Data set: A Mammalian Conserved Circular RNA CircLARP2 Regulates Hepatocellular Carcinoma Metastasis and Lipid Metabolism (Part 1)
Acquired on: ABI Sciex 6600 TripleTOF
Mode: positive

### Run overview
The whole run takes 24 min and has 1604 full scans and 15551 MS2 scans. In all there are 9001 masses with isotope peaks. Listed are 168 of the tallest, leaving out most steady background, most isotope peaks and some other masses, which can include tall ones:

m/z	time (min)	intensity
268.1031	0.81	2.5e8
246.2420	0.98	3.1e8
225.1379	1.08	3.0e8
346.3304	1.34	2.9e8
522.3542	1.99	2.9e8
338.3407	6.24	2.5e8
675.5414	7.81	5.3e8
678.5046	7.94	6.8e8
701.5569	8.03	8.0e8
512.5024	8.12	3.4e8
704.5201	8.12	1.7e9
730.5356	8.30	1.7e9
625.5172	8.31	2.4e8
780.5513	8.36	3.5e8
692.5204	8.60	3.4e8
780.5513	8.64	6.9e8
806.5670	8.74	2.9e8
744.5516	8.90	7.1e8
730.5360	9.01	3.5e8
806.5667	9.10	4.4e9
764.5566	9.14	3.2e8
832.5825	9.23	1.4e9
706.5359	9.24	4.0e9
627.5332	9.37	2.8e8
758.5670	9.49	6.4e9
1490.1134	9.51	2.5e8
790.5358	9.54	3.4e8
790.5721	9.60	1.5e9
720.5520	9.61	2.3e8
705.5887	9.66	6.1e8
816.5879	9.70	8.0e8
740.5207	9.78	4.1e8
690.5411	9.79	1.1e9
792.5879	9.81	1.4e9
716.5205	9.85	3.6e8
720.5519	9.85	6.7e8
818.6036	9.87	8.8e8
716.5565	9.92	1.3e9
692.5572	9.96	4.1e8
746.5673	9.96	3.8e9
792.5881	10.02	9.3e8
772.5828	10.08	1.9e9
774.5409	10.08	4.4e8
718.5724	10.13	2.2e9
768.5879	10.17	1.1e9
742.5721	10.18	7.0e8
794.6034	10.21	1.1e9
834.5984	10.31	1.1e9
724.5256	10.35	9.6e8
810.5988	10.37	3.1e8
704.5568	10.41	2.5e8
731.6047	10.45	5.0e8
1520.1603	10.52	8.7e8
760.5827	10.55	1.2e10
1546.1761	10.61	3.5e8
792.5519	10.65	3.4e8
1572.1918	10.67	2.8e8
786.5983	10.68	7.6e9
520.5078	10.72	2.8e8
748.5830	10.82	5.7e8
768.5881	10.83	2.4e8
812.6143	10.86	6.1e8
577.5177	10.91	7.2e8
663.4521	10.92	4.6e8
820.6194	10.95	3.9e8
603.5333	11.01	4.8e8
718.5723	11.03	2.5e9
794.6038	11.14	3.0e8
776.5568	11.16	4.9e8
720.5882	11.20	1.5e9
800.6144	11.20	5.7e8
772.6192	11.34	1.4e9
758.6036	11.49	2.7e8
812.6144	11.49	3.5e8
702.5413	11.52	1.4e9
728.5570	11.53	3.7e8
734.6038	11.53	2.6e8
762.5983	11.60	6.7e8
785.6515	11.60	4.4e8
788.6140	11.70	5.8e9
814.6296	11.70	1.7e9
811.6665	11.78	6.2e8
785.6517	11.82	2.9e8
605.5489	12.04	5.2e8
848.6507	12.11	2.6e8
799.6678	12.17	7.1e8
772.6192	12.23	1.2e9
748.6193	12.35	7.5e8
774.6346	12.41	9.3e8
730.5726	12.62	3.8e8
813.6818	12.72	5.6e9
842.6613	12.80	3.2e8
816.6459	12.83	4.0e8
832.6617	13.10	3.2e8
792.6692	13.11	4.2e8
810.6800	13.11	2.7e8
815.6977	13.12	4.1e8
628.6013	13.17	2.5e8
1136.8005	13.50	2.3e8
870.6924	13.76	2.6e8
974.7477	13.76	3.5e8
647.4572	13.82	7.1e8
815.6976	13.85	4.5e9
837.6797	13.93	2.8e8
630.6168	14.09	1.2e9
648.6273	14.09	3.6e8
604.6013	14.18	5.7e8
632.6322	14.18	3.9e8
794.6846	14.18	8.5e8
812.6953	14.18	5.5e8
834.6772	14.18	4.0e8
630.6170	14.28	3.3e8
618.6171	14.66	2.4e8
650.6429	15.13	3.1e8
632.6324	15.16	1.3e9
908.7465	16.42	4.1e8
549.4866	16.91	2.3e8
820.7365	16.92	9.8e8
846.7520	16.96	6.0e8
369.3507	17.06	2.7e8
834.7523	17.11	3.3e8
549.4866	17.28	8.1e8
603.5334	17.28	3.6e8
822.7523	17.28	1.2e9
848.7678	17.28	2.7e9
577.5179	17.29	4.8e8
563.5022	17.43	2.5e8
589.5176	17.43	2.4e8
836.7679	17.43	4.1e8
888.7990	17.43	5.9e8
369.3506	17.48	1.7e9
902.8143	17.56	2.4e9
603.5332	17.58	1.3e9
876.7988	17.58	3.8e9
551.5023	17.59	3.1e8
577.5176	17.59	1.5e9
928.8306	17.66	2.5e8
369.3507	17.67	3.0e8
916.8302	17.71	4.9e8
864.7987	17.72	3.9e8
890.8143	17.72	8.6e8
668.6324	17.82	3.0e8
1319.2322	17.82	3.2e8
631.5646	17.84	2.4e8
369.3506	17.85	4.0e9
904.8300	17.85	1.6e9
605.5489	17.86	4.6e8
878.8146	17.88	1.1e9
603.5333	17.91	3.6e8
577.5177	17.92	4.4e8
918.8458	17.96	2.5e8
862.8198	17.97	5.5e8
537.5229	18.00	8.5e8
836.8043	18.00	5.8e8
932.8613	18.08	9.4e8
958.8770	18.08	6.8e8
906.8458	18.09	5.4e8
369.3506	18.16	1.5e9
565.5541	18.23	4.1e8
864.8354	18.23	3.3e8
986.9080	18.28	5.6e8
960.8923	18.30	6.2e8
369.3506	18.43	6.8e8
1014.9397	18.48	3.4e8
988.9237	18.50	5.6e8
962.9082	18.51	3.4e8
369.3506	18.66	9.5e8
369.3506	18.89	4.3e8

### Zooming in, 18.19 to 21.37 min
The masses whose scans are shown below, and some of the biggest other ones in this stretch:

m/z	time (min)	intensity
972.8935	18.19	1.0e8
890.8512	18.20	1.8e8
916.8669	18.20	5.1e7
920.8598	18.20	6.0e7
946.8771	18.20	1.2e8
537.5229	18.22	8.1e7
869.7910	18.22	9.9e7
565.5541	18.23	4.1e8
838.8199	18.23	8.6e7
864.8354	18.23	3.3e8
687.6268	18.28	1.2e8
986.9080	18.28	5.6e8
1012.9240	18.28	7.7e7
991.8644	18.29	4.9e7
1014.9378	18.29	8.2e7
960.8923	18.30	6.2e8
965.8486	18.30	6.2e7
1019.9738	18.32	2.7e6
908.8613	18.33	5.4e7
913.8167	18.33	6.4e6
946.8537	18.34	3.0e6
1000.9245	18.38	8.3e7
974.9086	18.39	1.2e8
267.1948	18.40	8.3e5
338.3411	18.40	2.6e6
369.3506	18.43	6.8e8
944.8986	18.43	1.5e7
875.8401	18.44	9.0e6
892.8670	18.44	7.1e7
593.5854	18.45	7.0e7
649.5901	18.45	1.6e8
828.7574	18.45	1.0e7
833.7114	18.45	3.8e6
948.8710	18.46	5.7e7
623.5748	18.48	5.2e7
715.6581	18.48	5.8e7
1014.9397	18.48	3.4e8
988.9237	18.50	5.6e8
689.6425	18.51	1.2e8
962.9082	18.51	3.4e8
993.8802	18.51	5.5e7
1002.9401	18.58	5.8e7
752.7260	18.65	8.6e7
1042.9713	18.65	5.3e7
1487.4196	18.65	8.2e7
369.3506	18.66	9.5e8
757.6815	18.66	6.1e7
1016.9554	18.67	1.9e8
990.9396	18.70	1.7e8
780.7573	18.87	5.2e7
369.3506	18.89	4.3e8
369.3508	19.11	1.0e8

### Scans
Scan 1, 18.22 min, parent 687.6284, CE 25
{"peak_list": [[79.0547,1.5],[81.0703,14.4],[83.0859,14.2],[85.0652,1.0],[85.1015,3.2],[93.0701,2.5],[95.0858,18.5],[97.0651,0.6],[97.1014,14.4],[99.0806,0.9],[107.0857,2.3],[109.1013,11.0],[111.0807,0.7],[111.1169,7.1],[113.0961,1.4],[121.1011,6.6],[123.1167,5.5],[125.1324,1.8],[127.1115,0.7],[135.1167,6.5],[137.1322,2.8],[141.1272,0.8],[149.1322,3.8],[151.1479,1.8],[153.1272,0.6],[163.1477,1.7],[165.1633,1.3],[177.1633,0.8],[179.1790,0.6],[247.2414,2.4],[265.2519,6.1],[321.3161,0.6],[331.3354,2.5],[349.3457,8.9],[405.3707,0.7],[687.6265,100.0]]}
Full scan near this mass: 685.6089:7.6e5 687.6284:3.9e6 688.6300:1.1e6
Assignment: Best ion formula, uncertain: C45H83O4+.
Peaks:
  79.0547: C6H7+
  81.0703: C6H9+
  83.0859: C6H11+
  85.0652: C5H9O+
  85.1015: C6H13+
  93.0701: C7H9+
  95.0858: C7H11+
  97.1014: C7H13+
  99.0806: C6H11O+
  107.0857: C8H11+
  109.1013: C8H13+
  111.1169: C8H15+
  113.0961: C7H13O+
  121.1011: C9H13+
  123.1167: C9H15+
  125.1324: C9H17+
  135.1167: C10H15+
  137.1322: C10H17+
  141.1272: C9H17O+
  149.1322: C11H17+
  151.1479: C11H19+
  163.1477: C12H19+
  165.1633: C12H21+
  177.1633: C13H21+
  247.2414: C18H31+
  265.2519: C18H33O+
  331.3354: C24H43+
  349.3457: C24H45O+
  687.6265: C45H83O4+ (precursor)

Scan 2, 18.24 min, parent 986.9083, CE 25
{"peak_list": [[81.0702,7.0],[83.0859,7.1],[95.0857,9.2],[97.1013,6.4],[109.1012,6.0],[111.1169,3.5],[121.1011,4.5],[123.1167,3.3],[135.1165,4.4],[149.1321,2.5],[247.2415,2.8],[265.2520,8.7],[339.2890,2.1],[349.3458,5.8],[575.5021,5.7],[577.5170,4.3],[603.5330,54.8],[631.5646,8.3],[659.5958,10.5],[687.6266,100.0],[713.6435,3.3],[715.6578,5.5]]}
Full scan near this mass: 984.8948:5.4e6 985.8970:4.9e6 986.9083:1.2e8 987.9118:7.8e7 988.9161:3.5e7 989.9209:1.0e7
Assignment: Level 3: TG 60:3 | C63H116O6 | [M+NH4]+.
Peaks:
  81.0702: C6H9+
  83.0859: C6H11+
  95.0857: C7H11+
  97.1013: C7H13+
  109.1012: C8H13+
  121.1011: C9H13+
  135.1165: C10H15+
  265.2520: C18H33O+
  349.3458: C24H45O+
  575.5021: C37H67O4+
  631.5646: C41H75O4+
  659.5958: C43H79O4+

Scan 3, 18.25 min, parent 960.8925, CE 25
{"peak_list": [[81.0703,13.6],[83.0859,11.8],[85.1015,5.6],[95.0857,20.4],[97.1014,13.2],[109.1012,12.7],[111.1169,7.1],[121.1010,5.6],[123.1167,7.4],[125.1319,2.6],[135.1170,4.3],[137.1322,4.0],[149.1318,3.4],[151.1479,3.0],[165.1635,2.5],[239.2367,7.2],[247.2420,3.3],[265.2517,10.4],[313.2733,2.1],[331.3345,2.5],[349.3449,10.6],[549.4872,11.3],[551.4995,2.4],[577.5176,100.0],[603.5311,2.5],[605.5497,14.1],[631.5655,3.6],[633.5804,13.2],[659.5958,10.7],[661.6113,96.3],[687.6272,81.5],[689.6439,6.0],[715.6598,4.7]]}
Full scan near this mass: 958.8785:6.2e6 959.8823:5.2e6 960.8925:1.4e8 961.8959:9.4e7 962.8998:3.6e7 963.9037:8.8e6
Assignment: [M+NH4]+ of TG 58:2, C61H114O6 (rule-based lipid annotation).
Peaks:
  81.0703: C6H9+
  83.0859: C6H11+
  85.1015: C6H13+
  95.0857: C7H11+
  97.1014: C7H13+
  109.1012: C8H13+
  111.1169: C8H15+
  121.1010: C9H13+
  123.1167: C9H15+
  135.1170: C10H15+
  239.2367: C16H31O+
  549.4872: C35H65O4+
  577.5176: C37H69O4+
  605.5497: C39H73O4+
  633.5804: C41H77O4+
  659.5958: C43H79O4+
  661.6113: C43H81O4+
  687.6272: C45H83O4+
  689.6439: C45H85O4+
  715.6598: C47H87O4+

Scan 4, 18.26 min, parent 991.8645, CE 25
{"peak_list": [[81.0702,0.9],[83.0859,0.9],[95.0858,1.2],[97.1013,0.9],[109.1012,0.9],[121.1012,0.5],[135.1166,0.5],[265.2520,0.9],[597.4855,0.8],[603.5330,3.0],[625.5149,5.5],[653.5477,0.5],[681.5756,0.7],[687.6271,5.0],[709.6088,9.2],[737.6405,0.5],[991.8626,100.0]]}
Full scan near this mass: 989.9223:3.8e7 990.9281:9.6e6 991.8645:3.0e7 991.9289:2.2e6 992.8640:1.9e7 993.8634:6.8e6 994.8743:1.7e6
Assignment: Elutes with scan 2, and together they fit one molecule, C63H116O6, as [M+NH4]+ there and [M+Na]+ here. The ion is then C63H116NaO6+.
Peaks:
  81.0702: C6H9+
  83.0859: C6H11+
  95.0858: C7H11+
  97.1013: C7H13+
  109.1012: C8H13+
  121.1012: C9H13+
  135.1166: C10H15+
  265.2520: C18H33O+
  597.4855: C37H66NaO4+
  603.5330: C37H72NaO4+
  653.5477: C41H74NaO4+
  709.6088: C45H82NaO4+
  737.6405: C47H86NaO4+
  991.8626: C63H116NaO6+ (precursor)

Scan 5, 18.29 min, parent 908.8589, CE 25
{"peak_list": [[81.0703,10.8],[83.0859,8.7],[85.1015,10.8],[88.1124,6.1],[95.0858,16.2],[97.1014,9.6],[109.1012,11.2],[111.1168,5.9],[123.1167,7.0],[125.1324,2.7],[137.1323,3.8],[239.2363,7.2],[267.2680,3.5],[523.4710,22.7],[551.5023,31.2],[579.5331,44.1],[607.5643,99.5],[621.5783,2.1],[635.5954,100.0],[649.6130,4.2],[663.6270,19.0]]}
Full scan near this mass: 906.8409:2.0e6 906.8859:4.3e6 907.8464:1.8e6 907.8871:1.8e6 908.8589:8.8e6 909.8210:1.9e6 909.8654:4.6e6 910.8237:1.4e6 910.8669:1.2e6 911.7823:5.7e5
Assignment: Lipid: TG 54:0 (C57H110O6, [M+NH4]+).
Peaks:
  81.0703: C6H9+
  83.0859: C6H11+
  85.1015: C6H13+
  88.1124: C5H14N+
  95.0858: C7H11+
  97.1014: C7H13+
  109.1012: C8H13+
  111.1168: C8H15+
  123.1167: C9H15+
  239.2363: C16H31O+
  523.4710: C33H63O4+
  551.5023: C35H67O4+
  649.6130: C42H81O4+
  663.6270: C43H83O4+

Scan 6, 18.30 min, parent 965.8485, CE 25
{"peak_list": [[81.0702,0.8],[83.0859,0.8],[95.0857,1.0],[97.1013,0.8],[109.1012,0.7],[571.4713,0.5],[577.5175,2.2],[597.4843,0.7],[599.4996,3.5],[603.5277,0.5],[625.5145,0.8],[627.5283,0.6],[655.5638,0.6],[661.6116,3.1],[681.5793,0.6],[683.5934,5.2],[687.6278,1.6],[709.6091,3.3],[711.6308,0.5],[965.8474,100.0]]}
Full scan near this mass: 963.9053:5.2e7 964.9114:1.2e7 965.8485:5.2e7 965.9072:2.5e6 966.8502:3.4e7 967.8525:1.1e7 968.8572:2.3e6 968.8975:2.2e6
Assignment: Comes out with scan 3, and together they fit one molecule, C61H114O6, as [M+NH4]+ there and [M+Na]+ here. That would make the ion C61H114NaO6+.
Peaks:
  81.0702: C6H9+
  83.0859: C6H11+
  95.0857: C7H11+
  97.1013: C7H13+
  109.1012: C8H13+
  577.5175: C35H70NaO4+
  597.4843: C37H66NaO4+
  599.4996: C37H68NaO4+
  655.5638: C41H76NaO4+
  681.5793: C43H78NaO4+
  683.5934: C43H80NaO4+
  709.6091: C45H82NaO4+
  711.6308: C47H83O4+
  965.8474: C61H114NaO6+ (precursor)

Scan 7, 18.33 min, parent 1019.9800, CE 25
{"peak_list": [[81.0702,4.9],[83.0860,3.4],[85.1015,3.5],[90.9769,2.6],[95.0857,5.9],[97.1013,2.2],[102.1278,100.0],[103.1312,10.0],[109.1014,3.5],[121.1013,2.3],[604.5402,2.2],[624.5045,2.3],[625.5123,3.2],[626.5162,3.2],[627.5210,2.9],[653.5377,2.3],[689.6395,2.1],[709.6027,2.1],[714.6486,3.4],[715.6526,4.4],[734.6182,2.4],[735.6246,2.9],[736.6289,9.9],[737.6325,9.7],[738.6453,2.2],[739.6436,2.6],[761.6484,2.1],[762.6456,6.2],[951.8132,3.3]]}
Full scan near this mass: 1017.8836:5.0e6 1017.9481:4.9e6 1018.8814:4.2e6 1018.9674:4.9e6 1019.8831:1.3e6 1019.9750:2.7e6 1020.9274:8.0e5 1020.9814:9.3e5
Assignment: Small ions: 102.1278 C6H16N+, 95.0857 C7H11+.

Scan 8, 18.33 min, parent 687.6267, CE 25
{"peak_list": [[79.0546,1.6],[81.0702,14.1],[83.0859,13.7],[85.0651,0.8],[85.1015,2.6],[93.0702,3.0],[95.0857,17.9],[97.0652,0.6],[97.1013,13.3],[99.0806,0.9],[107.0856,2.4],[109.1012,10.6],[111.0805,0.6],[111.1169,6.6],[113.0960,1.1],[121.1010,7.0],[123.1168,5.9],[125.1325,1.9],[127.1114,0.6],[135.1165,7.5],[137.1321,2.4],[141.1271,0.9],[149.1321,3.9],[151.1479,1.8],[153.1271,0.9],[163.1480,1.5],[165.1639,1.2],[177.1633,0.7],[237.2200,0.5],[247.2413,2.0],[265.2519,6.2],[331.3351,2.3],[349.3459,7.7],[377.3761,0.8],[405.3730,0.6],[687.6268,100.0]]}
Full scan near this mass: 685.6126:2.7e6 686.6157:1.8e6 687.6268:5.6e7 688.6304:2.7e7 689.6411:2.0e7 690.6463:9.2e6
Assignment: Appears at about the same time as scan 3, which has this ion among its fragments, so it may be a piece broken off in the ion source. Going by this scan only: Ion formula C45H83O4+; adduct and structure open. Confidence 0.99. Class: Glycerolipids.
Peaks:
  79.0546: C6H7+
  81.0702: C6H9+
  83.0859: C6H11+
  85.0651: C5H9O+
  85.1015: C6H13+
  93.0702: C7H9+
  95.0857: C7H11+
  97.1013: C7H13+
  99.0806: C6H11O+
  107.0856: C8H11+
  109.1012: C8H13+
  111.1169: C8H15+
  113.0960: C7H13O+
  121.1010: C9H13+
  123.1168: C9H15+
  125.1325: C9H17+
  135.1165: C10H15+
  137.1321: C10H17+
  141.1271: C9H17O+
  149.1321: C11H17+
  151.1479: C11H19+
  153.1271: C10H17O+
  163.1480: C12H19+
  165.1639: C12H21+
  247.2413: C18H31+
  265.2519: C18H33O+
  349.3459: C24H45O+
  687.6268: C45H83O4+ (precursor)

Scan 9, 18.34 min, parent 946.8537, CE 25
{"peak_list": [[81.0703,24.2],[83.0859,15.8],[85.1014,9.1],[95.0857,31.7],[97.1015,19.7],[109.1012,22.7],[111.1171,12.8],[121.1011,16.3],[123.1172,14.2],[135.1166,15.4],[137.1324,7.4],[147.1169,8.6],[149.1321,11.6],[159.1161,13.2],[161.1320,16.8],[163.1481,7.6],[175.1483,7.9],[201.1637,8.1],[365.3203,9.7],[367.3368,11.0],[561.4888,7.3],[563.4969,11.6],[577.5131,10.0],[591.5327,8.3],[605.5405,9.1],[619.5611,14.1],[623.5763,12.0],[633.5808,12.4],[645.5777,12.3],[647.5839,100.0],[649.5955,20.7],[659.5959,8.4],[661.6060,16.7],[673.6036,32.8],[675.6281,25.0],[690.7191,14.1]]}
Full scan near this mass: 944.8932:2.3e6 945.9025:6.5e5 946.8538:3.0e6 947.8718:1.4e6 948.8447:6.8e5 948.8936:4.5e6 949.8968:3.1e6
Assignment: Small ions: 163.1481 C12H19+, 149.1321 C11H17+, 147.1169 C11H15+, 137.1324 C10H17+, 135.1166 C10H15+, 123.1172 C9H15+, 121.1011 C9H13+, 111.1171 C8H15+, 109.1012 C8H13+, 97.1015 C7H13+, 95.0857 C7H11+, 85.1014 C6H13+, 83.0859 C6H11+, 81.0703 C6H9+.

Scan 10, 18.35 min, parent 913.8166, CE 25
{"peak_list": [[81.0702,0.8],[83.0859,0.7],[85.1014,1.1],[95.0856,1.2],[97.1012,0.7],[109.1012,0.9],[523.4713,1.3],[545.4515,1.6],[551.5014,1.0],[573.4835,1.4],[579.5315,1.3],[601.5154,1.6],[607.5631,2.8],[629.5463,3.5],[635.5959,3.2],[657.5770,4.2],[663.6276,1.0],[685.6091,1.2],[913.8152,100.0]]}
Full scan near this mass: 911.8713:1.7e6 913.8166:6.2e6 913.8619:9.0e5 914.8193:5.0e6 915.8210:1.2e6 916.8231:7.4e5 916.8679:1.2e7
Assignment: Elutes with scan 5, and the two masses fit one molecule, C57H110O6, as [M+NH4]+ there and [M+Na]+ here. The ion is then C57H110NaO6+.
Peaks:
  81.0702: C6H9+
  83.0859: C6H11+
  85.1014: C6H13+
  95.0856: C7H11+
  97.1012: C7H13+
  109.1012: C8H13+
  551.5014: C33H68NaO4+
  579.5315: C35H72NaO4+
  601.5154: C37H70NaO4+
  607.5631: C37H76NaO4+
  685.6091: C43H82NaO4+
  913.8152: C57H110NaO6+ (precursor)

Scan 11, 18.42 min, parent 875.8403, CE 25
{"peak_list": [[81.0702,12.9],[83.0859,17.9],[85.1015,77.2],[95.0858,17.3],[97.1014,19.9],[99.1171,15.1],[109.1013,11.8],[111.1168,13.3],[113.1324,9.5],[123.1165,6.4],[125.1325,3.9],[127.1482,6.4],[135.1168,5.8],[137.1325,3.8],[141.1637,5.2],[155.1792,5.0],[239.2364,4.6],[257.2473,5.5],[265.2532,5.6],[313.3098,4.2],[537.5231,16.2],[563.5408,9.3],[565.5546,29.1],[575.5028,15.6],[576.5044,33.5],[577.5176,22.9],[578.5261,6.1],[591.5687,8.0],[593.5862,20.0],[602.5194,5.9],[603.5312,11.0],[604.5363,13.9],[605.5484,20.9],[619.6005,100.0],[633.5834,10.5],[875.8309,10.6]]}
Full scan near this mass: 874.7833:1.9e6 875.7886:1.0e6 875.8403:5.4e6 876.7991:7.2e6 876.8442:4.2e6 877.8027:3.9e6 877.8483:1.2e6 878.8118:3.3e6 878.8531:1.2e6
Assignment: Ion formula C57H111O5+; adduct and structure open. Confidence 0.92. Class: Glycerolipids.
Peaks:
  81.0702: C6H9+
  83.0859: C6H11+
  85.1015: C6H13+
  95.0858: C7H11+
  97.1014: C7H13+
  99.1171: C7H15+
  109.1013: C8H13+
  111.1168: C8H15+
  113.1324: C8H17+
  123.1165: C9H15+
  127.1482: C9H19+
  135.1168: C10H15+
  141.1637: C10H21+
  155.1792: C11H23+
  239.2364: C16H31O+
  257.2473: C16H33O2+
  265.2532: C18H33O+
  313.3098: C20H41O2+
  537.5231: C35H69O3+
  563.5408: C37H71O3+
  565.5546: C37H73O3+
  577.5176: C37H69O4+
  593.5862: C39H77O3+
  633.5834: C41H77O4+

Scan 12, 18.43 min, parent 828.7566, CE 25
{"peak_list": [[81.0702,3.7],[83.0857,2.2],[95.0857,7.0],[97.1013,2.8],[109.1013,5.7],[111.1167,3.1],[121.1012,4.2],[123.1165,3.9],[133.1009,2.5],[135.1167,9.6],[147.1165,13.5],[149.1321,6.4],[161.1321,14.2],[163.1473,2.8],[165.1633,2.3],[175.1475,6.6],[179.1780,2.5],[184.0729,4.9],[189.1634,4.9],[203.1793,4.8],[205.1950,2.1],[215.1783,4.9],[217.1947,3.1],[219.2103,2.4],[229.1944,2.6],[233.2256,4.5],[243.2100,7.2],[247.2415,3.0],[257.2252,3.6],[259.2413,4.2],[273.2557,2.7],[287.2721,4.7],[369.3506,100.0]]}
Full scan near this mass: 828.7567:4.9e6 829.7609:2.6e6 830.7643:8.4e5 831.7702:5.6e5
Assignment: Ion formula C57H98NO2+; adduct and structure open.

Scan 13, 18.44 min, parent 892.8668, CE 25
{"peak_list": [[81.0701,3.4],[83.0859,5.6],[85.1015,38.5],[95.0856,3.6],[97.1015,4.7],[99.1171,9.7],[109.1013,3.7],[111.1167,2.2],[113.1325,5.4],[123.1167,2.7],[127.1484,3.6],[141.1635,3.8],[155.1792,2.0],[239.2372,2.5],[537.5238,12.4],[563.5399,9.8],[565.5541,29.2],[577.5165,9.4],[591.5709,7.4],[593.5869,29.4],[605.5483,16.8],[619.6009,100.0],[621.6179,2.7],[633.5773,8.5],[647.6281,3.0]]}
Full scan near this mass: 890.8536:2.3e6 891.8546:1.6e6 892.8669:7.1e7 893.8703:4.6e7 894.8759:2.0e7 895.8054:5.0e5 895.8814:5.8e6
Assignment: Best ion formula, uncertain: C57H114NO5+.
Peaks:
  83.0859: C6H11+
  85.1015: C6H13+
  97.1015: C7H13+
  99.1171: C7H15+
  113.1325: C8H17+
  537.5238: C35H69O3+
  563.5399: C37H71O3+
  565.5541: C37H73O3+
  591.5709: C39H75O3+
  593.5869: C39H77O3+
  619.6009: C41H79O3+

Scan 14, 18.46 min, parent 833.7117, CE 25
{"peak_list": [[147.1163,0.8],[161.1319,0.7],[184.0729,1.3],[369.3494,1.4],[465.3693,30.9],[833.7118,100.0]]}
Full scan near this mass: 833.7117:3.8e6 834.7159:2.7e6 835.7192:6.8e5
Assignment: Likely the lipid CE 30:5 (C57H94O2, [M+Na]+). This ion alone may not settle the call. Confidence 0.84.
Peaks:
  465.3693: C30H50NaO2+
  833.7118: C57H94NaO2+ (precursor)

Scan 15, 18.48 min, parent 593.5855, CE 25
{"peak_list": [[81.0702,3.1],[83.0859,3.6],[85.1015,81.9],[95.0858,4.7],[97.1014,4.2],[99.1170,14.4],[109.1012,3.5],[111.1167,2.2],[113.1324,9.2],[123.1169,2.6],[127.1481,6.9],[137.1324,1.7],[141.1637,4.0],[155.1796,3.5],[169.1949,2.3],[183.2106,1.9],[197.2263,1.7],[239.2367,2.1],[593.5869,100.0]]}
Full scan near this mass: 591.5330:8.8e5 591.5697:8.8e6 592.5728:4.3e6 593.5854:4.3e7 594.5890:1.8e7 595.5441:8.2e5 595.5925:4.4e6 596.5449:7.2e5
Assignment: Appears at about the same time as scan 13, whose fragments include this mass, so it may be a piece broken off in the ion source. Without that clue: Level 4: C39H77O3+.
Peaks:
  83.0859: C6H11+
  85.1015: C6H13+
  95.0858: C7H11+
  97.1014: C7H13+
  99.1170: C7H15+
  109.1012: C8H13+
  113.1324: C8H17+
  127.1481: C9H19+
  141.1637: C10H21+
  155.1796: C11H23+
  593.5869: C39H77O3+ (precursor)

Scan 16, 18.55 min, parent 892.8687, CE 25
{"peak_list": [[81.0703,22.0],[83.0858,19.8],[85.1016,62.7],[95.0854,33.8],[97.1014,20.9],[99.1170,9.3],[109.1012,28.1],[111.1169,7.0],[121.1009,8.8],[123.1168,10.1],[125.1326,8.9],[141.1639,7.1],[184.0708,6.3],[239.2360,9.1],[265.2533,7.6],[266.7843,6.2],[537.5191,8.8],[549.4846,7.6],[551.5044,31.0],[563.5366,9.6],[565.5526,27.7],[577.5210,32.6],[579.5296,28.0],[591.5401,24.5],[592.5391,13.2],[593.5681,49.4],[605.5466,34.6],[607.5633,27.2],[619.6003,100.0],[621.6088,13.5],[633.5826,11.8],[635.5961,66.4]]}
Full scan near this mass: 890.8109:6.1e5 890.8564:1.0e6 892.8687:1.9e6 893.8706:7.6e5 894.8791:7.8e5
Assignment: Best ion formula, uncertain: C57H114NO5+.

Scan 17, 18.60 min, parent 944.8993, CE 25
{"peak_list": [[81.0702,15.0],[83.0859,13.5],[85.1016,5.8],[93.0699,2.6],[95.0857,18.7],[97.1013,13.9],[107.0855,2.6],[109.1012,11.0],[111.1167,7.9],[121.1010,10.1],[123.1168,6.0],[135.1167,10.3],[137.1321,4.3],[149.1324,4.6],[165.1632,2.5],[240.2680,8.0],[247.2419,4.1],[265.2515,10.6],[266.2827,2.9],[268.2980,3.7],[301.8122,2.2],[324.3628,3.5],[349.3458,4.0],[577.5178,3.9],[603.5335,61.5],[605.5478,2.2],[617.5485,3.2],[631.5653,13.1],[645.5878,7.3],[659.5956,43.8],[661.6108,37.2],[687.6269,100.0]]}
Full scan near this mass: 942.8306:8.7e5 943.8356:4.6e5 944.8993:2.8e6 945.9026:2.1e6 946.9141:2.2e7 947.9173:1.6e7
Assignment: Ion formula C61H118NO5+; adduct and structure open. This ion alone may not settle the call. Confidence 0.95.
Peaks:
  81.0702: C6H9+
  83.0859: C6H11+
  85.1016: C6H13+
  95.0857: C7H11+
  97.1013: C7H13+
  109.1012: C8H13+
  111.1167: C8H15+
  121.1010: C9H13+
  123.1168: C9H15+
  135.1167: C10H15+
  137.1321: C10H17+
  149.1324: C11H17+
  240.2680: C16H34N+
  247.2419: C18H31+
  349.3458: C24H45O+
  603.5335: C39H71O4+
  631.5653: C41H75O4+
  659.5956: C43H79O4+
  687.6269: C45H83O4+

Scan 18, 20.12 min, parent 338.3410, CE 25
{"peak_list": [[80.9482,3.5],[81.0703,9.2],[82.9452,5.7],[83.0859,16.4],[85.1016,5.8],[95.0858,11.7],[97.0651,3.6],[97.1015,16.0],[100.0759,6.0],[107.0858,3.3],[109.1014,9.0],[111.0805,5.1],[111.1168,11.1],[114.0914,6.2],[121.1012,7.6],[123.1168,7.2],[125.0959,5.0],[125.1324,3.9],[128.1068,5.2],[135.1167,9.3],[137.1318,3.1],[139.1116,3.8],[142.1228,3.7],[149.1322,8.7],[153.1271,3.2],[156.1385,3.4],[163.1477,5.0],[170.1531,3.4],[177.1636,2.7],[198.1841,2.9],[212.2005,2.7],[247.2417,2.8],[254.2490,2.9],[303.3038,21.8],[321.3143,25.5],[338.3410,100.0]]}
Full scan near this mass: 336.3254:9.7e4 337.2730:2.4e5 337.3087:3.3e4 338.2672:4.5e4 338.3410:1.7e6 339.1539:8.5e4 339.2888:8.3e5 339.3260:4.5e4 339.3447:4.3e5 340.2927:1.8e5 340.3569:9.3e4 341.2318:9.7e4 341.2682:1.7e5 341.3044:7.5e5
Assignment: Ion formula C22H44NO+; adduct and structure open. Confidence 1.00. Class: Fatty Acyls.
Peaks:
  81.0703: C6H9+
  83.0859: C6H11+
  85.1016: C6H13+
  95.0858: C7H11+
  97.0651: C6H9O+
  97.1015: C7H13+
  100.0759: C5H10NO+
  107.0858: C8H11+
  109.1014: C8H13+
  111.0805: C7H11O+
  111.1168: C8H15+
  114.0914: C6H12NO+
  121.1012: C9H13+
  123.1168: C9H15+
  125.0959: C8H13O+
  125.1324: C9H17+
  128.1068: C7H14NO+
  135.1167: C10H15+
  137.1318: C10H17+
  139.1116: C9H15O+
  142.1228: C8H16NO+
  149.1322: C11H17+
  153.1271: C10H17O+
  156.1385: C9H18NO+
  163.1477: C12H19+
  177.1636: C13H21+
  212.2005: C13H26NO+
  254.2490: C16H32NO+
  338.3410: C22H44NO+ (precursor)

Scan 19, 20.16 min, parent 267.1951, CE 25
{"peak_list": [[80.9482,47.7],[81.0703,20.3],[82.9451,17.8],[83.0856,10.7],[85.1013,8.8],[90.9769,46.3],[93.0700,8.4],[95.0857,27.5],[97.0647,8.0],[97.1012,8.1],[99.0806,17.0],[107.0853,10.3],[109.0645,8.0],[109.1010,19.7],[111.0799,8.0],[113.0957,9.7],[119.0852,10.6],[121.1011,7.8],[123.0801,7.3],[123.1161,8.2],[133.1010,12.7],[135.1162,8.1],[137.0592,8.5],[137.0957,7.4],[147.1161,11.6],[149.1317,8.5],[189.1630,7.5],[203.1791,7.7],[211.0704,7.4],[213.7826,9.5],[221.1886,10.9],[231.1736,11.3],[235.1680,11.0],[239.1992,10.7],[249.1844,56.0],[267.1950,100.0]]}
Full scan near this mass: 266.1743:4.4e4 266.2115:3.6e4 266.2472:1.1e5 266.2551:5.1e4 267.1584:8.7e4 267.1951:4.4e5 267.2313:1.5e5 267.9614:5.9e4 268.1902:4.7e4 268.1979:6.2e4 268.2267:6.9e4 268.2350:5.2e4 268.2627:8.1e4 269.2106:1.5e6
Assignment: Ion formula C16H27O3+; adduct and structure open. Confidence 0.95.
Peaks:
  81.0703: C6H9+
  83.0856: C6H11+
  85.1013: C6H13+
  93.0700: C7H9+
  95.0857: C7H11+
  97.0647: C6H9O+
  97.1012: C7H13+
  99.0806: C6H11O+
  107.0853: C8H11+
  109.0645: C7H9O+
  109.1010: C8H13+
  111.0799: C7H11O+
  113.0957: C7H13O+
  119.0852: C9H11+
  121.1011: C9H13+
  123.0801: C8H11O+
  123.1161: C9H15+
  133.1010: C10H13+
  135.1162: C10H15+
  137.0592: C8H9O2+
  137.0957: C9H13O+
  147.1161: C11H15+
  149.1317: C11H17+
  189.1630: C14H21+
  203.1791: C15H23+
  231.1736: C16H23O+
  249.1844: C16H25O2+
  267.1950: C16H27O3+ (precursor)

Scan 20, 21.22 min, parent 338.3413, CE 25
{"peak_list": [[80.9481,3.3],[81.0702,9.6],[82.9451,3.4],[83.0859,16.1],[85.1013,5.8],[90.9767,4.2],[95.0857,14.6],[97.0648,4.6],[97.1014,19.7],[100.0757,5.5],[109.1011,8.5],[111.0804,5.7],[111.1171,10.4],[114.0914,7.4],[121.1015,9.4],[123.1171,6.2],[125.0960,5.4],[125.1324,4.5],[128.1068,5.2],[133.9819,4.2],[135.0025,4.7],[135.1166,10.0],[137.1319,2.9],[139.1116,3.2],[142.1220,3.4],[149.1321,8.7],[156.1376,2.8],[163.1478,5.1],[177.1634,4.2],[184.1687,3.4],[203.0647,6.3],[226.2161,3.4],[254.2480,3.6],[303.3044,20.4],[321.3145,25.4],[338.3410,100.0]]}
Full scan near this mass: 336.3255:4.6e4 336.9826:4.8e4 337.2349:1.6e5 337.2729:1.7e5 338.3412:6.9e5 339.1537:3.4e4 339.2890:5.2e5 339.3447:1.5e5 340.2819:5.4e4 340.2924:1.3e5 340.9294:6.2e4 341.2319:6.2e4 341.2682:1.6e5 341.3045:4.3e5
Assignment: Ion C22H44NO+, likely [M+H]+ of C22H43NO; structure open. Confidence 0.97. Class: Fatty Acyls.
Peaks:
  81.0702: C6H9+
  83.0859: C6H11+
  85.1013: C6H13+
  95.0857: C7H11+
  97.0648: C6H9O+
  97.1014: C7H13+
  100.0757: C5H10NO+
  109.1011: C8H13+
  111.0804: C7H11O+
  111.1171: C8H15+
  114.0914: C6H12NO+
  121.1015: C9H13+
  123.1171: C9H15+
  125.0960: C8H13O+
  125.1324: C9H17+
  128.1068: C7H14NO+
  135.1166: C10H15+
  137.1319: C10H17+
  139.1116: C9H15O+
  142.1220: C8H16NO+
  149.1321: C11H17+
  156.1376: C9H18NO+
  163.1478: C12H19+
  177.1634: C13H21+
  184.1687: C11H22NO+
  226.2161: C14H28NO+
  254.2480: C16H32NO+
  303.3044: C22H39+
  321.3145: C22H41O+
  338.3410: C22H44NO+ (precursor)

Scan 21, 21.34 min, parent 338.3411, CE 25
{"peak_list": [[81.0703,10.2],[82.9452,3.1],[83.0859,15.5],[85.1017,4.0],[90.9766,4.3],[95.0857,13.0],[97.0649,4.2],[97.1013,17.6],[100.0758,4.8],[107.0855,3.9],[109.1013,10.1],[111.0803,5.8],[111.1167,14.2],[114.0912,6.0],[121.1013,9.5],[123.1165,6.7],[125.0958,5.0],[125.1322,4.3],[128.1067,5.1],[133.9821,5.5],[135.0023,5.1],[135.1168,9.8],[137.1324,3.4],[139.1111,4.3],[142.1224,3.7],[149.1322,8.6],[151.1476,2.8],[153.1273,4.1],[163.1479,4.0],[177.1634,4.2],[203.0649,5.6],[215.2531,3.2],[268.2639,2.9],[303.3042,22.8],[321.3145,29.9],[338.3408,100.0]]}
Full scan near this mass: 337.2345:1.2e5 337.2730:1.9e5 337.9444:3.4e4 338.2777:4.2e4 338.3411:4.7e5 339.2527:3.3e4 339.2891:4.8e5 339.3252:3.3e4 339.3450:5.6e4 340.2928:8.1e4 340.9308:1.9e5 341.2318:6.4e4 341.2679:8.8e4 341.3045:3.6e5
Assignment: Ion C22H44NO+, likely [M+H]+ of C22H43NO; structure open. Confidence 0.97. Class: Fatty Acyls.
Peaks:
  81.0703: C6H9+
  83.0859: C6H11+
  85.1017: C6H13+
  95.0857: C7H11+
  97.0649: C6H9O+
  97.1013: C7H13+
  100.0758: C5H10NO+
  107.0855: C8H11+
  109.1013: C8H13+
  111.0803: C7H11O+
  111.1167: C8H15+
  114.0912: C6H12NO+
  121.1013: C9H13+
  123.1165: C9H15+
  125.0958: C8H13O+
  125.1322: C9H17+
  128.1067: C7H14NO+
  135.1168: C10H15+
  137.1324: C10H17+
  139.1111: C9H15O+
  142.1224: C8H16NO+
  149.1322: C11H17+
  151.1476: C11H19+
  153.1273: C10H17O+
  163.1479: C12H19+
  177.1634: C13H21+
  268.2639: C17H34NO+
  303.3042: C22H39+
  321.3145: C22H41O+
  338.3408: C22H44NO+ (precursor)

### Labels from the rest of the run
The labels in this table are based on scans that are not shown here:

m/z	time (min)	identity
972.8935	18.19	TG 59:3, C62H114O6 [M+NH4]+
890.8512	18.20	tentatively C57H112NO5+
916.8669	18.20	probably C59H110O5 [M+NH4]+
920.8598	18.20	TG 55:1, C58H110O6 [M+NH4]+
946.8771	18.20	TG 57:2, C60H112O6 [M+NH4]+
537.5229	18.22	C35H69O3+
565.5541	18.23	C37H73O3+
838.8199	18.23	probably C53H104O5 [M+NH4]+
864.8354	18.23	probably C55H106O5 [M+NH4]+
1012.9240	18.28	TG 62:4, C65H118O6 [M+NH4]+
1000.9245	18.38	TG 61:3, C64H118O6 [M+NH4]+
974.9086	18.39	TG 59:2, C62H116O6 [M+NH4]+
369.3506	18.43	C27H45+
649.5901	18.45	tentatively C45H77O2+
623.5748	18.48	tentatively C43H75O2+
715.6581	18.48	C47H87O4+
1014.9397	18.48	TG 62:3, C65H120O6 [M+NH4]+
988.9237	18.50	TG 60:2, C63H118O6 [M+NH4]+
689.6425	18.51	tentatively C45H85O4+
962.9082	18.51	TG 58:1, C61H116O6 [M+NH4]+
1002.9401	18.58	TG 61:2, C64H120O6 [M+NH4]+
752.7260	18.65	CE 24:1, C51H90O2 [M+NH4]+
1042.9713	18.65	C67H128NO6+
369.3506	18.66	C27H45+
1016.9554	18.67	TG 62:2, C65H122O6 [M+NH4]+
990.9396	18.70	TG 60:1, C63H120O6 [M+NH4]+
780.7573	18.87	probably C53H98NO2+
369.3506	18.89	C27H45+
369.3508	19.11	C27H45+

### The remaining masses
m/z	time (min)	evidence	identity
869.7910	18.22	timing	probably [M+Na]+ of the molecule that gives 864.8354 (C55H106O5)
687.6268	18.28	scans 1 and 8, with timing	C45H83O4+, probably an in-source fragment of the molecule that gives 960.8923 (TG 58:2)
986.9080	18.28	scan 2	TG 60:3, C63H116O6 [M+NH4]+
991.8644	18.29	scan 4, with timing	probably [M+Na]+ of the molecule that gives 986.9080 (TG 60:3)
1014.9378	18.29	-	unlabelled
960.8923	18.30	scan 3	TG 58:2, C61H114O6 [M+NH4]+
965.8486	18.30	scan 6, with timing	probably [M+Na]+ of the molecule that gives 960.8923 (TG 58:2)
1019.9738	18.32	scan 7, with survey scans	probably an isotope peak of 1018.9674
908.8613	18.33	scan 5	TG 54:0, C57H110O6 [M+NH4]+
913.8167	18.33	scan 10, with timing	probably [M+Na]+ of the molecule that gives 908.8613 (TG 54:0)
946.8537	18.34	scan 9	unlabelled
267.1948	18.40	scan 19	C16H27O3+
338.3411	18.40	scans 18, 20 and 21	probably C22H43NO [M+H]+
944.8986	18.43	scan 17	probably C61H118NO5+
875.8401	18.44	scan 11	C57H111O5+
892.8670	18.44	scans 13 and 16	tentatively C57H114NO5+
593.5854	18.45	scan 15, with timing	C39H77O3+, probably an in-source fragment of the molecule that gives 892.8670 (tentatively C57H114NO5+)
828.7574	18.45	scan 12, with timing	probably [M+NH4]+ of the molecule that gives 833.7114 (likely CE 30:5)
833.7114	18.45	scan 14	likely CE 30:5, C57H94O2 [M+Na]+
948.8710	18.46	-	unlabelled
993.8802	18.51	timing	probably [M+Na]+ of the molecule that gives 988.9237 (TG 60:2)
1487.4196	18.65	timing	probably [2M+NH4]+ of the molecule that gives 752.7260 (CE 24:1)
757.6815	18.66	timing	probably [M+Na]+ of the molecule that gives 752.7260 (CE 24:1)

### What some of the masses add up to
- At 18.23 min, 2 masses probably come from one molecule, C55H106O5: 864.8354 [M+NH4]+ and 869.7910 [M+Na]+.
- At 18.28 min, 2 masses probably come from one molecule, TG 60:3 (C63H116O6): 986.9080 [M+NH4]+ and 991.8644 [M+Na]+.
- At 18.30 min, 3 masses probably come from one molecule, TG 58:2 (C61H114O6): 960.8923 [M+NH4]+, 965.8486 [M+Na]+ and 687.6268 fragment.
- At 18.33 min, 2 masses probably come from one molecule, TG 54:0 (C57H110O6): 908.8613 [M+NH4]+ and 913.8167 [M+Na]+.
- At 18.45 min, 2 masses probably come from one molecule, likely CE 30:5 (C57H94O2): 833.7114 [M+Na]+ and 828.7574 [M+NH4]+.
- At 18.50 min, 2 masses probably come from one molecule, TG 60:2 (C63H118O6): 988.9237 [M+NH4]+ and 993.8802 [M+Na]+.
- At 18.65 min, 3 masses probably come from one molecule, CE 24:1 (C51H90O2): 752.7260 [M+NH4]+, 757.6815 [M+Na]+ and 1487.4196 [2M+NH4]+.